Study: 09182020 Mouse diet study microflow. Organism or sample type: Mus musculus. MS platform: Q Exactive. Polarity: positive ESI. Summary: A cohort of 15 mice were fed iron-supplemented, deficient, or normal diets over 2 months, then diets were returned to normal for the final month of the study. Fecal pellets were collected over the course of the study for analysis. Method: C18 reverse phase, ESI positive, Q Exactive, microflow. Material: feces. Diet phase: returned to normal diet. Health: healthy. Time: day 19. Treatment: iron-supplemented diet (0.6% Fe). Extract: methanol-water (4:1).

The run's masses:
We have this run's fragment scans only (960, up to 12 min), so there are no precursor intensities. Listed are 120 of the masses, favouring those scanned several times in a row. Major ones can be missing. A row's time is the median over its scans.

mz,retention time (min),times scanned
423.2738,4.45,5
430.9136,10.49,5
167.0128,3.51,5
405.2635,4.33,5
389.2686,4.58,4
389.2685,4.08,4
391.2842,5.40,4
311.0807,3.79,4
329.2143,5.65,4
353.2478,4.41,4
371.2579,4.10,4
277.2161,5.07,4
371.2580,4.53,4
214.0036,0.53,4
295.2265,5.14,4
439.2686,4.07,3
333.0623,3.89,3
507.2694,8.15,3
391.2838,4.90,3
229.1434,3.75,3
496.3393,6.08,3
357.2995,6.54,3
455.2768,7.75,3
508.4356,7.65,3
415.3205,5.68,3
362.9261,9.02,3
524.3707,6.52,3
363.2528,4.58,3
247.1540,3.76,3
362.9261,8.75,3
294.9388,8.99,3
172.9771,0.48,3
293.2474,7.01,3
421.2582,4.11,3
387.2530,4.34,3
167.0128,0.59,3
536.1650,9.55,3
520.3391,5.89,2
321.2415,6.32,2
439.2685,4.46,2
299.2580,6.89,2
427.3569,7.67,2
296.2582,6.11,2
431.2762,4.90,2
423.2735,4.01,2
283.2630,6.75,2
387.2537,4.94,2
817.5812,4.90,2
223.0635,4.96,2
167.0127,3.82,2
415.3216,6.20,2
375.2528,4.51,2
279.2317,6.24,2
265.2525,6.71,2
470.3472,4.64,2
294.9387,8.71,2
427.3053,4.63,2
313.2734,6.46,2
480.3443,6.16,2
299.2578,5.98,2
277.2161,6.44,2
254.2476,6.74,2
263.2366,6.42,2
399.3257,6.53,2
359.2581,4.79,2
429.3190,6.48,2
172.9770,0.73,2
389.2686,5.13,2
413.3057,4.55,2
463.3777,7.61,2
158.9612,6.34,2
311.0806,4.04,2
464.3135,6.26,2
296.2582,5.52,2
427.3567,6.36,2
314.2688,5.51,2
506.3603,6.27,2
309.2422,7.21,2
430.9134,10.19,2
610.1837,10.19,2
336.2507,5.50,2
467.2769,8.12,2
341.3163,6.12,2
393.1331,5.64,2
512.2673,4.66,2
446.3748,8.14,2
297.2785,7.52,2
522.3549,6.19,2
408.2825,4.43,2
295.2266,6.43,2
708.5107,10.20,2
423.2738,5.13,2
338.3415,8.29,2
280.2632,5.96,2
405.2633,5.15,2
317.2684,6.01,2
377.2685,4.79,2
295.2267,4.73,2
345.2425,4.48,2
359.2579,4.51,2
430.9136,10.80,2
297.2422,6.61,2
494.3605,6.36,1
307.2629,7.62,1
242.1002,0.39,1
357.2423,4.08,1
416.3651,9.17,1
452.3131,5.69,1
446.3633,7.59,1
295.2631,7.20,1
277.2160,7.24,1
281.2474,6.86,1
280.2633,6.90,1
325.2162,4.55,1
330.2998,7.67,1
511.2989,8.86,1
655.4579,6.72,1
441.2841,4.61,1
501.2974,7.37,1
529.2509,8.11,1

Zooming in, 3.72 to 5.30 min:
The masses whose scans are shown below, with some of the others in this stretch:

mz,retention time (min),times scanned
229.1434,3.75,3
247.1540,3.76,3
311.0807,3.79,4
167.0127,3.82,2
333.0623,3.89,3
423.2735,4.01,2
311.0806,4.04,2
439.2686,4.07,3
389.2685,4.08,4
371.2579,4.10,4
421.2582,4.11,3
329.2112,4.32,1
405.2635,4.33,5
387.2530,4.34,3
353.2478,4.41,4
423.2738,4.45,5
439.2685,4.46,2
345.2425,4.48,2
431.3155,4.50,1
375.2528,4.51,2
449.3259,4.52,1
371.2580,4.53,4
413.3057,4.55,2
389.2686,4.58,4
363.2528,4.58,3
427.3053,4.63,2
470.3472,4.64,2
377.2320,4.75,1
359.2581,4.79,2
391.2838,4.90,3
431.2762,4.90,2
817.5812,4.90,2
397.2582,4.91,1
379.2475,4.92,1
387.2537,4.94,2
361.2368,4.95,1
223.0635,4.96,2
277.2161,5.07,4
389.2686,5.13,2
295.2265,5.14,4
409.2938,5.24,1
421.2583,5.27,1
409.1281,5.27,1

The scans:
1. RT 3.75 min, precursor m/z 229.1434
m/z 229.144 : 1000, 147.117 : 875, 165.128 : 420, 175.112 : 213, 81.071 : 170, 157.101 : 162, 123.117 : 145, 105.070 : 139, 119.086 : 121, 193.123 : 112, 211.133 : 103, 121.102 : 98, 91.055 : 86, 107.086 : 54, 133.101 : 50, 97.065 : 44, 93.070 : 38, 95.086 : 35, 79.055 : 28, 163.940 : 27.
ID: Level 3: C12H20O4 | [M+H]+ | FA 12:2;O2 or isomer.
Annotated peaks: m/z 79.055 C6H7+ loss of C6H14O4 | m/z 81.071 C6H9+ loss of C6H12O4 | m/z 91.055 C7H7+ | m/z 93.070 C7H9+ loss of C5H12O4 | m/z 95.086 C7H11+ loss of C5H10O4 | m/z 97.065 C6H9O+ loss of C6H12O3 | m/z 105.070 C8H9+ | m/z 107.086 C8H11+ loss of C4H10O4 | m/z 119.086 C9H11+ | m/z 123.117 C9H15+ loss of C3H6O4 | m/z 147.117 C11H15+ | m/z 157.101 C12H13+ | m/z 165.128 C11H17O+ loss of CH2O2 + H2O | m/z 175.112 C12H15O+ loss of 3 H2O | m/z 193.123 C12H17O2+ loss of 2 H2O | m/z 229.144 C12H21O4+ (precursor)

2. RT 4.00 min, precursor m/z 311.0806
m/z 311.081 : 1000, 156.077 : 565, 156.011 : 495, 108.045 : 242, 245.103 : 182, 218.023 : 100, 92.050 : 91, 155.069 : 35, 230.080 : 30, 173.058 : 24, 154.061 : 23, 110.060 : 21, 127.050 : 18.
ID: Neutral formula C12H14N4O4S ([M+H]+); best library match Sulfadimethoxine, SMILES COc1cc(NS(=O)(=O)c2ccc(N)cc2)nc(OC)n1.
Annotated peaks: m/z 92.050 C6H6N+ (piece *c1ccc(N)cc1) | m/z 108.045 C6H6NO+ | m/z 110.060 C6H8NO+ | m/z 127.050 C5H7N2O2+ loss of C7H8N2O2S | m/z 154.061 C6H8N3O2+ (piece *Nc1cc(OC)nc(OC)n1) | m/z 156.011 C6H6NO2S+ (piece *S(=O)(=O)c1ccc(N)cc1) | m/z 156.077 C6H10N3O2+ (piece *Nc1cc(OC)nc(OC)n1) | m/z 218.023 C6H8N3O4S+ (piece *S(=O)(=O)Nc1cc(OC)nc(OC)n1) | m/z 245.103 C12H13N4O2+ loss of H2O2S | m/z 311.081 C12H15N4O4S+ (precursor)

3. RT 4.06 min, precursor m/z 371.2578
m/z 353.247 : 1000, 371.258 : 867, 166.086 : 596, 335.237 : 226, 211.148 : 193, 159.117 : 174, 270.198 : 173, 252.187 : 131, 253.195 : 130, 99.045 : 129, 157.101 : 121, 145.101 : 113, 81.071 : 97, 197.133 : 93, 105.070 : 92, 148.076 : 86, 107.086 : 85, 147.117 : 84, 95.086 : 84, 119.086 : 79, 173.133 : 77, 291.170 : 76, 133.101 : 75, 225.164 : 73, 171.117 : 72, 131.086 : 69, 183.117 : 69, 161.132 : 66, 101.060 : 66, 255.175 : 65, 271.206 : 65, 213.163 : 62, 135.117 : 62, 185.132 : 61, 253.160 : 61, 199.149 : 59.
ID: Composition C24H35O3+; not identified further.
Annotated peaks: m/z 81.071 C6H9+ | m/z 95.086 C7H11+ | m/z 99.045 C5H7O2+ | m/z 101.060 C5H9O2+ | m/z 105.070 C8H9+ | m/z 107.086 C8H11+ | m/z 119.086 C9H11+ | m/z 131.086 C10H11+ | m/z 145.101 C11H13+ | m/z 147.117 C11H15+ | m/z 157.101 C12H13+ | m/z 159.117 C12H15+ | m/z 161.132 C12H17+ | m/z 171.117 C13H15+ | m/z 173.133 C13H17+ loss of C11H18O3 | m/z 183.117 C14H15+ loss of C10H20O3 | m/z 185.132 C14H17+ loss of C10H18O3 | m/z 197.133 C15H17+ loss of C9H18O3 | m/z 199.149 C15H19+ loss of C9H16O3 | m/z 211.148 C16H19+ loss of C8H16O3 | m/z 225.164 C17H21+ loss of C7H14O3 | m/z 252.187 C19H24+• | m/z 253.160 C18H21O+ loss of C6H14O2 | m/z 253.195 C19H25+ loss of C5H10O3 | m/z 255.175 C18H23O+ loss of C6H12O2 | m/z 270.198 C19H26O+• | m/z 271.206 C19H27O+ loss of C5H8O2 | m/z 353.247 C24H33O2+ loss of H2O | m/z 371.258 C24H35O3+ (precursor)

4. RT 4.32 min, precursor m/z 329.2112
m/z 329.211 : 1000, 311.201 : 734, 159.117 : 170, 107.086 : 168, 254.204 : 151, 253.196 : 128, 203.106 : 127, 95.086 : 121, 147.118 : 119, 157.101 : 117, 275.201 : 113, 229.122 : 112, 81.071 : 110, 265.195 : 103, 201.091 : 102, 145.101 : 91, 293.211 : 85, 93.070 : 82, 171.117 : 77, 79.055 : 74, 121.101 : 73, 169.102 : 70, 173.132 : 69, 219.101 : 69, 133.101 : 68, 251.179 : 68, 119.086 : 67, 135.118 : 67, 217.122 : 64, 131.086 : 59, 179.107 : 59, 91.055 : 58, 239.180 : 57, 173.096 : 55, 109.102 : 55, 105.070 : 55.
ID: Composition C21H29O3+; not identified further. Class: Steroids and steroid derivatives.
Annotated peaks: m/z 79.055 C6H7+ | m/z 81.071 C6H9+ | m/z 91.055 C7H7+ | m/z 93.070 C7H9+ | m/z 95.086 C7H11+ | m/z 105.070 C8H9+ | m/z 107.086 C8H11+ | m/z 109.102 C8H13+ | m/z 119.086 C9H11+ | m/z 131.086 C10H11+ loss of C11H18O3 | m/z 145.101 C11H13+ loss of C10H16O3 | m/z 147.118 C11H15+ loss of C10H14O3 | m/z 157.101 C12H13+ loss of C9H16O3 | m/z 159.117 C12H15+ loss of C9H14O3 | m/z 169.102 C13H13+ loss of C8H16O3 | m/z 171.117 C13H15+ loss of C8H14O3 | m/z 173.096 C12H13O+ loss of C9H16O2 | m/z 173.132 C13H17+ loss of C8H12O3 | m/z 179.107 C11H15O2+ loss of C10H14O | m/z 201.091 C13H13O2+ loss of C8H16O | m/z 217.122 C14H17O2+ loss of C7H12O | m/z 229.122 C15H17O2+ loss of C6H12O | m/z 239.180 C18H23+ loss of C3H6O3 | m/z 251.179 C19H23+ loss of C2H6O3 | m/z 253.196 C19H25+ loss of C2H4O3 | m/z 254.204 C19H26+• | m/z 265.195 C20H25+ loss of CH2O2 + H2O | m/z 275.201 C18H27O2+ loss of C3H2O | m/z 311.201 C21H27O2+ loss of H2O | m/z 329.211 C21H29O3+ (precursor)

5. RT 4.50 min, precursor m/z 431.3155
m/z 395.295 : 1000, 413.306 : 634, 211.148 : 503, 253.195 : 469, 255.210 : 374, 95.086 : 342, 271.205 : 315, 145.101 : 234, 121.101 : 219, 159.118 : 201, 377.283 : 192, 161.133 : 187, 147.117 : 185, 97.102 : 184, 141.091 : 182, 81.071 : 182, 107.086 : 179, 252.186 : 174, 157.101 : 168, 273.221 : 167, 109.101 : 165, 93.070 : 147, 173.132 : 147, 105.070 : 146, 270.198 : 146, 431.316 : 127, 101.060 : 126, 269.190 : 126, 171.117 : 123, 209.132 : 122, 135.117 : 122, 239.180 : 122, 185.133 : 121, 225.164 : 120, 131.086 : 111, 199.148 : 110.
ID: Composition C27H43O4+; not identified further. Class: Steroids and steroid derivatives.
Annotated peaks: m/z 81.071 C6H9+ | m/z 93.070 C7H9+ | m/z 95.086 C7H11+ | m/z 97.102 C7H13+ | m/z 101.060 C5H9O2+ | m/z 105.070 C8H9+ | m/z 107.086 C8H11+ | m/z 109.101 C8H13+ | m/z 131.086 C10H11+ | m/z 141.091 C8H13O2+ | m/z 145.101 C11H13+ | m/z 147.117 C11H15+ | m/z 157.101 C12H13+ | m/z 159.118 C12H15+ | m/z 161.133 C12H17+ | m/z 171.117 C13H15+ | m/z 173.132 C13H17+ | m/z 185.133 C14H17+ | m/z 199.148 C15H19+ | m/z 209.132 C16H17+ | m/z 211.148 C16H19+ | m/z 225.164 C17H21+ | m/z 239.180 C18H23+ loss of C9H20O4 | m/z 253.195 C19H25+ loss of C8H18O4 | m/z 269.190 C19H25O+ loss of C8H18O3 | m/z 270.198 C19H26O+• | m/z 271.205 C19H27O+ loss of C8H16O3 | m/z 273.221 C19H29O+ loss of C8H14O3 | m/z 395.295 C27H39O2+ loss of 2 H2O | m/z 413.306 C27H41O3+ loss of H2O | m/z 431.316 C27H43O4+ (precursor)

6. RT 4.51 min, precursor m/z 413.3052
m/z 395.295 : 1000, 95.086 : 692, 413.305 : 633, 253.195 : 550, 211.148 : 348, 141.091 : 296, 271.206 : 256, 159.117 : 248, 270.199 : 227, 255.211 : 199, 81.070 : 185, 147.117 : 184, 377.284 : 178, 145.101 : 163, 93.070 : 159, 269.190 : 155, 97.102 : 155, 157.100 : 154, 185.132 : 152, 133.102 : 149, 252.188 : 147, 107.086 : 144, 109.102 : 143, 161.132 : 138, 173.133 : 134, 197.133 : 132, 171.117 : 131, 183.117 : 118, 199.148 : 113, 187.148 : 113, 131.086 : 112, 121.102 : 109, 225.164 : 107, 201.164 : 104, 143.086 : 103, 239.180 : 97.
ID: Composition C27H41O3+; not identified further. May be an in-source fragment.
Annotated peaks: m/z 81.070 C6H9+ | m/z 93.070 C7H9+ | m/z 95.086 C7H11+ | m/z 97.102 C7H13+ | m/z 107.086 C8H11+ | m/z 109.102 C8H13+ | m/z 131.086 C10H11+ | m/z 141.091 C8H13O2+ | m/z 143.086 C11H11+ | m/z 145.101 C11H13+ | m/z 147.117 C11H15+ | m/z 159.117 C12H15+ | m/z 161.132 C12H17+ | m/z 171.117 C13H15+ | m/z 173.133 C13H17+ | m/z 183.117 C14H15+ | m/z 185.132 C14H17+ | m/z 187.148 C14H19+ | m/z 197.133 C15H17+ | m/z 199.148 C15H19+ | m/z 201.164 C15H21+ | m/z 211.148 C16H19+ | m/z 225.164 C17H21+ loss of C10H20O3 | m/z 239.180 C18H23+ loss of C9H18O3 | m/z 252.188 C19H24+• | m/z 253.195 C19H25+ loss of C8H16O3 | m/z 255.211 C19H27+ loss of C8H14O3 | m/z 269.190 C19H25O+ loss of C8H16O2 | m/z 270.199 C19H26O+• | m/z 271.206 C19H27O+ loss of C8H14O2 | m/z 377.284 C27H37O+ loss of 2 H2O | m/z 395.295 C27H39O2+ loss of H2O | m/z 413.305 C27H41O3+ (precursor)

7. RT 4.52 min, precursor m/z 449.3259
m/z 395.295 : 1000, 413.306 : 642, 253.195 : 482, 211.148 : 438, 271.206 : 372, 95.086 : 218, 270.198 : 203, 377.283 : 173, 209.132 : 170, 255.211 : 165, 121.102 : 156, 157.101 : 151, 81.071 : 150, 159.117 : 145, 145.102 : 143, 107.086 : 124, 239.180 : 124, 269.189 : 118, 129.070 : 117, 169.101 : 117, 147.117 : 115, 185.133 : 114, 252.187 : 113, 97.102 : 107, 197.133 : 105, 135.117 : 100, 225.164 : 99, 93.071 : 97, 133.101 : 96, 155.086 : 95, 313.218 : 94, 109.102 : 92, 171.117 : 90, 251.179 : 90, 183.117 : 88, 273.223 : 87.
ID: Composition C27H45O5+; not identified further.
Ranked candidates: CC(CCCC(C)C1C(O)CC2C3C(O)CC4CC(O)CCC4(C)C3CC(O)C21C)C(=O)O as [M+H-H2O]+ (15%) | 7beta,12alpha-Dihydroxy-3-oxo-5beta-cholestan-26-oic acid, CC(CCCC(C)C1CCC2C3C(O)CC4CC(=O)CCC4(C)C3CC(O)C12C)C(=O)O as [M+H]+ (7%) | something else (78%)
Annotated peaks: m/z 81.071 C6H9+ | m/z 93.071 C7H9+ | m/z 95.086 C7H11+ | m/z 97.102 C7H13+ | m/z 107.086 C8H11+ | m/z 109.102 C8H13+ | m/z 129.070 C10H9+ | m/z 145.102 C11H13+ | m/z 147.117 C11H15+ | m/z 155.086 C12H11+ | m/z 157.101 C12H13+ | m/z 159.117 C12H15+ | m/z 169.101 C13H13+ | m/z 171.117 C13H15+ | m/z 183.117 C14H15+ | m/z 185.133 C14H17+ | m/z 197.133 C15H17+ | m/z 209.132 C16H17+ | m/z 211.148 C16H19+ | m/z 225.164 C17H21+ | m/z 239.180 C18H23+ | m/z 255.211 C19H27+ loss of C8H18O5 | m/z 270.198 C19H26O+• | m/z 271.206 C19H27O+ loss of C8H18O4 | m/z 395.295 C27H39O2+ loss of 3 H2O | m/z 413.306 C27H41O3+ loss of 2 H2O

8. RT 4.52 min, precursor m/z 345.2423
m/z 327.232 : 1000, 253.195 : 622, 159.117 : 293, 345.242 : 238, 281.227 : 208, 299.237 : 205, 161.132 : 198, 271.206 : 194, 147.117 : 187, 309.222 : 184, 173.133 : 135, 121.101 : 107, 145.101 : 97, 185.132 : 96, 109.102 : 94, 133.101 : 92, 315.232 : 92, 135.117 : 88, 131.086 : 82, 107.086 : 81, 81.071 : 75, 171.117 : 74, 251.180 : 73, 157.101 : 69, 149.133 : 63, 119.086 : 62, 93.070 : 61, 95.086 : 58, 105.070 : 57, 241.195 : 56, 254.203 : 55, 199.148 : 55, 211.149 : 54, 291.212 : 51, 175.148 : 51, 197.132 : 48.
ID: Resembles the [M+H-H2O]+ spectrum of a known compound (CC1(C(=O)O)CCCC2(C)C1CCC13CC(CCC21)C1(CO)OC31, m/z 317.2111); the precursor differs by +C2H4. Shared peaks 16, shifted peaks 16. That gives C22H33O3+. The formula is firmer than the structure.
Annotated peaks: m/z 81.071 C6H9+ | m/z 93.070 C7H9+ | m/z 95.086 C7H11+ | m/z 105.070 C8H9+ | m/z 107.086 C8H11+ | m/z 109.102 C8H13+ | m/z 119.086 C9H11+ | m/z 131.086 C10H11+ | m/z 145.101 C11H13+ | m/z 147.117 C11H15+ loss of C11H18O3 | m/z 149.133 C11H17+ loss of C11H16O3 | m/z 157.101 C12H13+ loss of C10H20O3 | m/z 159.117 C12H15+ loss of C10H18O3 | m/z 161.132 C12H17+ loss of C10H16O3 | m/z 171.117 C13H15+ loss of C9H18O3 | m/z 173.133 C13H17+ loss of C9H16O3 | m/z 175.148 C13H19+ loss of C9H14O3 | m/z 185.132 C14H17+ loss of C8H16O3 | m/z 197.132 C15H17+ loss of C7H16O3 | m/z 199.148 C15H19+ loss of C7H14O3 | m/z 211.149 C16H19+ loss of C6H14O3 | m/z 253.195 C19H25+ loss of C3H8O3 | m/z 271.206 C19H27O+ loss of C3H6O2 | m/z 281.227 C21H29+ loss of CH2O2 + H2O | m/z 299.237 C21H31O+ loss of CH2O2 | m/z 309.222 C22H29O+ loss of 2 H2O | m/z 315.232 C21H31O2+ loss of CH2O | m/z 327.232 C22H31O2+ loss of H2O | m/z 345.242 C22H33O3+ (precursor)

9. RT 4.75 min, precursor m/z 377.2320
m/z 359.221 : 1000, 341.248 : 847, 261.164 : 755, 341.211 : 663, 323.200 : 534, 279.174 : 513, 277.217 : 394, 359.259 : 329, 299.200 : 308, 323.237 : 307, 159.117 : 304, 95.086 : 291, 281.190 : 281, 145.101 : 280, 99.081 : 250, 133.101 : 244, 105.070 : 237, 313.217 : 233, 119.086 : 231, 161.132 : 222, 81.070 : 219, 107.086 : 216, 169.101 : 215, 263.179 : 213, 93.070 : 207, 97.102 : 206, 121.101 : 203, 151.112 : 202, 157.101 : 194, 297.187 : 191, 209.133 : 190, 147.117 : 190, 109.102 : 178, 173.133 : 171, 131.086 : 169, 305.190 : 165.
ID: Composition C22H33O5+; not identified further.
Annotated peaks: m/z 81.070 C6H9+ | m/z 93.070 C7H9+ | m/z 95.086 C7H11+ | m/z 97.102 C7H13+ | m/z 99.081 C6H11O+ | m/z 105.070 C8H9+ | m/z 107.086 C8H11+ | m/z 109.102 C8H13+ | m/z 119.086 C9H11+ | m/z 131.086 C10H11+ | m/z 145.101 C11H13+ | m/z 147.117 C11H15+ | m/z 151.112 C10H15O+ | m/z 157.101 C12H13+ | m/z 159.117 C12H15+ | m/z 161.132 C12H17+ | m/z 169.101 C13H13+ | m/z 173.133 C13H17+ | m/z 261.164 C20H21+ | m/z 263.179 C20H23+ | m/z 277.217 C18H29O2+ loss of C4H4O3 | m/z 279.174 C20H23O+ | m/z 281.190 C20H25O+ | m/z 305.190 C22H25O+ | m/z 313.217 C21H29O2+ loss of CH2O2 + H2O | m/z 323.200 C22H27O2+ loss of 3 H2O | m/z 359.221 C22H31O4+ loss of H2O

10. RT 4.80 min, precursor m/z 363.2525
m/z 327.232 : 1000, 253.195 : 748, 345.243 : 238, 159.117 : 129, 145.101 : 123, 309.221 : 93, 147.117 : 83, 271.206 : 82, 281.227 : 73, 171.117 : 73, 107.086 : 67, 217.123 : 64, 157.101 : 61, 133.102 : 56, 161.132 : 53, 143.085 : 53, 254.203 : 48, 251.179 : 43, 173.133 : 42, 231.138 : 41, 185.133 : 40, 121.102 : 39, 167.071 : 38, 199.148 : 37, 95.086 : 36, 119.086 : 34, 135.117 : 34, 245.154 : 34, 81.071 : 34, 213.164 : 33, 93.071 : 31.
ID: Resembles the [M+H-H2O]+ spectrum of cholic acid (CC(CCC(=O)O)C1CCC2C3C(O)CC4CC(O)CCC4(C)C3CC(O)C12C, m/z 391.2843); the precursor differs by -C2H4. (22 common, 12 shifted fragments) That gives C22H35O4+. The link is tentative.
Annotated peaks: m/z 81.071 C6H9+ | m/z 93.071 C7H9+ | m/z 95.086 C7H11+ | m/z 107.086 C8H11+ | m/z 119.086 C9H11+ | m/z 143.085 C11H11+ | m/z 145.101 C11H13+ | m/z 147.117 C11H15+ | m/z 157.101 C12H13+ | m/z 159.117 C12H15+ | m/z 161.132 C12H17+ | m/z 171.117 C13H15+ loss of C9H20O4 | m/z 173.133 C13H17+ loss of C9H18O4 | m/z 185.133 C14H17+ loss of C8H18O4 | m/z 199.148 C15H19+ loss of C7H16O4 | m/z 213.164 C16H21+ loss of C6H14O4 | m/z 217.123 C14H17O2+ loss of C8H18O2 | m/z 231.138 C15H19O2+ loss of C7H16O2 | m/z 245.154 C16H21O2+ loss of C6H14O2 | m/z 281.227 C21H29+ | m/z 309.221 C22H29O+ loss of 3 H2O | m/z 327.232 C22H31O2+ loss of 2 H2O | m/z 345.243 C22H33O3+ loss of H2O

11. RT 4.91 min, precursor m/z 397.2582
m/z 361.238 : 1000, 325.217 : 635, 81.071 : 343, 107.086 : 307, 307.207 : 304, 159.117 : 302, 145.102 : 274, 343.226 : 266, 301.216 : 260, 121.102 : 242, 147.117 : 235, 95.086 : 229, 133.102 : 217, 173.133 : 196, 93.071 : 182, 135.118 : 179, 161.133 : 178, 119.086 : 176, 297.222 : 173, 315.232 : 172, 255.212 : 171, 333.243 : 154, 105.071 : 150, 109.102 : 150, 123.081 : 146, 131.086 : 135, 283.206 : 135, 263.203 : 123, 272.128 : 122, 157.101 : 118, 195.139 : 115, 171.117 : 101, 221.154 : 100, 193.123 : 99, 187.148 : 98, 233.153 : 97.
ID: Composition C22H37O6+; not identified further.
Annotated peaks: m/z 81.071 C6H9+ | m/z 93.071 C7H9+ | m/z 95.086 C7H11+ | m/z 105.071 C8H9+ | m/z 107.086 C8H11+ | m/z 109.102 C8H13+ | m/z 119.086 C9H11+ | m/z 123.081 C8H11O+ | m/z 131.086 C10H11+ | m/z 145.102 C11H13+ | m/z 147.117 C11H15+ | m/z 157.101 C12H13+ | m/z 159.117 C12H15+ | m/z 161.133 C12H17+ | m/z 171.117 C13H15+ | m/z 173.133 C13H17+ | m/z 187.148 C14H19+ | m/z 193.123 C12H17O2+ | m/z 195.139 C12H19O2+ | m/z 221.154 C14H21O2+ loss of C8H16O4 | m/z 255.212 C19H27+ | m/z 283.206 C20H27O+ | m/z 297.222 C21H29O+ | m/z 301.216 C20H29O2+ | m/z 307.207 C22H27O+ | m/z 315.232 C21H31O2+ | m/z 325.217 C22H29O2+ | m/z 333.243 C21H33O3+ loss of CH2O2 + H2O | m/z 361.238 C22H33O4+ loss of 2 H2O

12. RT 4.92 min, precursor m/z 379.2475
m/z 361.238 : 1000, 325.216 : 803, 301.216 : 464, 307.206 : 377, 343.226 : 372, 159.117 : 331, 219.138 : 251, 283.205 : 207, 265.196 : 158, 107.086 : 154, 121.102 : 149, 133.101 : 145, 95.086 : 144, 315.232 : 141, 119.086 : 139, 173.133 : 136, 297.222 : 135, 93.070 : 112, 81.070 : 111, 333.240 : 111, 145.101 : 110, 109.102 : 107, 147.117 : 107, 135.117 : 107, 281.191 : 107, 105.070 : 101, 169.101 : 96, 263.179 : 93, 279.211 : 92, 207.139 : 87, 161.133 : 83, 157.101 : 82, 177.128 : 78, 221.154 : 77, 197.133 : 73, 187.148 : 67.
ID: Composition C22H35O5+; not identified further.
Annotated peaks: m/z 81.070 C6H9+ | m/z 93.070 C7H9+ | m/z 95.086 C7H11+ | m/z 105.070 C8H9+ | m/z 107.086 C8H11+ | m/z 109.102 C8H13+ | m/z 119.086 C9H11+ | m/z 145.101 C11H13+ | m/z 147.117 C11H15+ | m/z 157.101 C12H13+ | m/z 159.117 C12H15+ | m/z 161.133 C12H17+ | m/z 169.101 C13H13+ | m/z 173.133 C13H17+ | m/z 177.128 C12H17O+ | m/z 187.148 C14H19+ loss of C8H16O5 | m/z 197.133 C15H17+ | m/z 207.139 C13H19O2+ loss of C9H16O3 | m/z 219.138 C14H19O2+ loss of C8H16O3 | m/z 221.154 C14H21O2+ loss of C8H14O3 | m/z 265.196 C20H25+ | m/z 279.211 C21H27+ | m/z 281.191 C20H25O+ | m/z 297.222 C21H29O+ | m/z 301.216 C20H29O2+ loss of C2H6O3 | m/z 307.206 C22H27O+ | m/z 315.232 C21H31O2+ loss of CH2O2 + H2O | m/z 325.216 C22H29O2+ loss of 3 H2O | m/z 361.238 C22H33O4+ loss of H2O

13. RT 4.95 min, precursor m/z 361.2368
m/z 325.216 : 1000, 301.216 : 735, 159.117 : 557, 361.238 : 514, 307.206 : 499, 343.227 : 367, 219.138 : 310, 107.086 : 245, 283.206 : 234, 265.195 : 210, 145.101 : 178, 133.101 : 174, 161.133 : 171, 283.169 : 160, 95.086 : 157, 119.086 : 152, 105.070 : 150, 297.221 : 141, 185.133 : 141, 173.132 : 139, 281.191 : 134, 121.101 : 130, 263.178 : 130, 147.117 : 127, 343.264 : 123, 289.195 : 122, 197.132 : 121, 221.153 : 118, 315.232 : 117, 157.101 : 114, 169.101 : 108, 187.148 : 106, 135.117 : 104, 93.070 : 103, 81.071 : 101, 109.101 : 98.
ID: Composition C22H33O4+; not identified further.
Annotated peaks: m/z 81.071 C6H9+ | m/z 93.070 C7H9+ | m/z 95.086 C7H11+ | m/z 105.070 C8H9+ | m/z 107.086 C8H11+ | m/z 109.101 C8H13+ | m/z 119.086 C9H11+ | m/z 145.101 C11H13+ | m/z 147.117 C11H15+ | m/z 157.101 C12H13+ | m/z 159.117 C12H15+ | m/z 161.133 C12H17+ | m/z 169.101 C13H13+ loss of C9H20O4 | m/z 173.132 C13H17+ loss of C9H16O4 | m/z 185.133 C14H17+ loss of C8H16O4 | m/z 187.148 C14H19+ loss of C8H14O4 | m/z 197.132 C15H17+ loss of C7H16O4 | m/z 219.138 C14H19O2+ loss of C8H14O2 | m/z 265.195 C20H25+ | m/z 281.191 C20H25O+ | m/z 283.169 C19H23O2+ | m/z 283.206 C20H27O+ loss of C2H6O3 | m/z 289.195 C22H25+ | m/z 301.216 C20H29O2+ loss of C2H4O2 | m/z 307.206 C22H27O+ loss of 3 H2O | m/z 315.232 C21H31O2+ loss of CH2O2 | m/z 325.216 C22H29O2+ loss of 2 H2O | m/z 343.227 C22H31O3+ loss of H2O | m/z 361.238 C22H33O4+ (precursor)

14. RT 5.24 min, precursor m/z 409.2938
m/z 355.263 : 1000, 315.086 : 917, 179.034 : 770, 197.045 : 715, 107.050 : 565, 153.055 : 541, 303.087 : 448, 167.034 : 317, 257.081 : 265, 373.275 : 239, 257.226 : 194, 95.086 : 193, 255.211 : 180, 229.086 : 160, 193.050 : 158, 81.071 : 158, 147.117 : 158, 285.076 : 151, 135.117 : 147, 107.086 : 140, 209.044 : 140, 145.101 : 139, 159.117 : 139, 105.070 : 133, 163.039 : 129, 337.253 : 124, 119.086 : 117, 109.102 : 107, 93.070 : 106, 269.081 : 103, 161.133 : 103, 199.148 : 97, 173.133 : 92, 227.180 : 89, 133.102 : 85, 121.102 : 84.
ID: Ion C24H41O5+, likely [M+H]+ of C24H40O5; structure open. Class: Steroids and steroid derivatives.
Annotated peaks: m/z 81.071 C6H9+ | m/z 93.070 C7H9+ | m/z 95.086 C7H11+ | m/z 105.070 C8H9+ | m/z 107.050 C7H7O+ | m/z 107.086 C8H11+ | m/z 109.102 C8H13+ | m/z 119.086 C9H11+ | m/z 145.101 C11H13+ | m/z 147.117 C11H15+ | m/z 153.055 C8H9O3+ | m/z 159.117 C12H15+ | m/z 161.133 C12H17+ | m/z 163.039 C9H7O3+ | m/z 167.034 C8H7O4+ | m/z 173.133 C13H17+ | m/z 179.034 C9H7O4+ | m/z 193.050 C10H9O4+ | m/z 197.045 C9H9O5+ | m/z 199.148 C15H19+ | m/z 257.226 C19H29+ loss of C5H12O5 | m/z 337.253 C24H33O+ | m/z 355.263 C24H35O2+ loss of 3 H2O | m/z 373.275 C24H37O3+ loss of 2 H2O

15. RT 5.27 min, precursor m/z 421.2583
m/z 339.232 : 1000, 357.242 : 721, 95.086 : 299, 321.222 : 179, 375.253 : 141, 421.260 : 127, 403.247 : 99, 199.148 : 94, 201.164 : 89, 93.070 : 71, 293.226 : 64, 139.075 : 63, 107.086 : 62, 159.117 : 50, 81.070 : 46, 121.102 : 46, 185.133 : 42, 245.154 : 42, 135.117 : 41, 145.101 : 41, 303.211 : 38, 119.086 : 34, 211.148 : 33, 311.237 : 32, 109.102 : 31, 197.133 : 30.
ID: Composition C24H37O6+; not identified further.
Annotated peaks: m/z 81.070 C6H9+ | m/z 93.070 C7H9+ | m/z 95.086 C7H11+ | m/z 107.086 C8H11+ | m/z 139.075 C8H11O2+ | m/z 145.101 C11H13+ | m/z 159.117 C12H15+ | m/z 185.133 C14H17+ | m/z 199.148 C15H19+ | m/z 201.164 C15H21+ | m/z 245.154 C16H21O2+ loss of C8H16O4 | m/z 321.222 C23H29O+ | m/z 339.232 C23H31O2+ | m/z 357.242 C23H33O3+ loss of CH2O2 + H2O | m/z 375.253 C23H35O4+ loss of CH2O2 | m/z 421.260 C24H37O6+ (precursor)

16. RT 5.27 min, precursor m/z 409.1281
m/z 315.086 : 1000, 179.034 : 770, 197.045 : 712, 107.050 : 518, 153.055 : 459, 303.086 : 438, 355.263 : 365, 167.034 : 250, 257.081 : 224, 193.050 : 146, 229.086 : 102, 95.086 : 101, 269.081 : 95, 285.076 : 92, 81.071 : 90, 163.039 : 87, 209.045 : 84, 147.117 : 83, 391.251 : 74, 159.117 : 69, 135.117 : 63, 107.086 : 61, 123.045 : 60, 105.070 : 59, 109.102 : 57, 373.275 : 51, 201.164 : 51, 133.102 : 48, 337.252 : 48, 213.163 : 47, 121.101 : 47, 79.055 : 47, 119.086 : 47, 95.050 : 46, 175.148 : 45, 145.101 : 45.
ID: Ion C23H21O7+, likely [M+H]+ of C23H20O7; structure open.
Annotated peaks: m/z 79.055 C6H7+ | m/z 81.071 C6H9+ | m/z 95.050 C6H7O+ | m/z 95.086 C7H11+ | m/z 105.070 C8H9+ | m/z 107.050 C7H7O+ | m/z 107.086 C8H11+ | m/z 109.102 C8H13+ | m/z 119.086 C9H11+ | m/z 123.045 C7H7O2+ | m/z 145.101 C11H13+ | m/z 147.117 C11H15+ | m/z 153.055 C8H9O3+ | m/z 159.117 C12H15+ | m/z 163.039 C9H7O3+ | m/z 167.034 C8H7O4+ | m/z 179.034 C9H7O4+ | m/z 193.050 C10H9O4+ | m/z 197.045 C9H9O5+ | m/z 209.045 C10H9O5+ | m/z 229.086 C14H13O3+ loss of C9H8O4 | m/z 257.081 C15H13O4+ loss of C8H8O3 | m/z 269.081 C16H13O4+ loss of C7H8O3 | m/z 285.076 C16H13O5+ loss of C7H8O2 | m/z 303.086 C16H15O6+ loss of C7H6O | m/z 315.086 C17H15O6+ loss of C6H6O

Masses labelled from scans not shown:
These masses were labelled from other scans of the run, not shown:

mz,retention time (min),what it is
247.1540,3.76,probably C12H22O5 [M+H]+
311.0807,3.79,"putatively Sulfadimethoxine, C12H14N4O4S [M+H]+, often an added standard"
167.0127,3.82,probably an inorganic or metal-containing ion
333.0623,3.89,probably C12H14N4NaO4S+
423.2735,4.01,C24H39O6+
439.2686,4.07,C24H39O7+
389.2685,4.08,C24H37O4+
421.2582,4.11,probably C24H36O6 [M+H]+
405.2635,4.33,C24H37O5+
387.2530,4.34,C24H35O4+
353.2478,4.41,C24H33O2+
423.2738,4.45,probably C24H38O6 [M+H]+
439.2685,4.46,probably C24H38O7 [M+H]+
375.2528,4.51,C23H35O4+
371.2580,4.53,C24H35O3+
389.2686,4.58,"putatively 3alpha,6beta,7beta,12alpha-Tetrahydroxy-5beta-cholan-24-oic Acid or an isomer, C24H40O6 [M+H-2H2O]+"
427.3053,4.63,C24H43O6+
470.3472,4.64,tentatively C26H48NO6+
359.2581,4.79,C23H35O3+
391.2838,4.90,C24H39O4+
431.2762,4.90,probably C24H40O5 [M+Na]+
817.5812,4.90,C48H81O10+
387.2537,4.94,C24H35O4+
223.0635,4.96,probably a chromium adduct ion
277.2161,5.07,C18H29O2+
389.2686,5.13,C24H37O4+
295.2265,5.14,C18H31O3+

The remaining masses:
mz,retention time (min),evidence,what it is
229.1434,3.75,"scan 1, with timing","tentatively FA 12:2;O2 or an isomer, C12H20O4 [M+H]+, though it may just be [M+H-H2O]+ of the molecule that gives 247.1540 (C12H22O5)"
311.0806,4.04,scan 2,"putatively Sulfadimethoxine, C12H14N4O4S [M+H]+, often an added standard"
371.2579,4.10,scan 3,C24H35O3+
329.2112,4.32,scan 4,C21H29O3+
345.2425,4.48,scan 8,C22H33O3+
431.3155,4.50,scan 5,C27H43O4+
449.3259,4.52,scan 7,C27H45O5+
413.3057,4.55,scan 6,C27H41O3+
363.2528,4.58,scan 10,C22H35O4+
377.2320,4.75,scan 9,C22H33O5+
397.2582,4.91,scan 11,C22H37O6+
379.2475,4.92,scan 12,C22H35O5+
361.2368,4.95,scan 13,C22H33O4+
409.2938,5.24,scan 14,probably C24H40O5 [M+H]+
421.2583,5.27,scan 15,C24H37O6+
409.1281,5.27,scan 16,probably C23H20O7 [M+H]+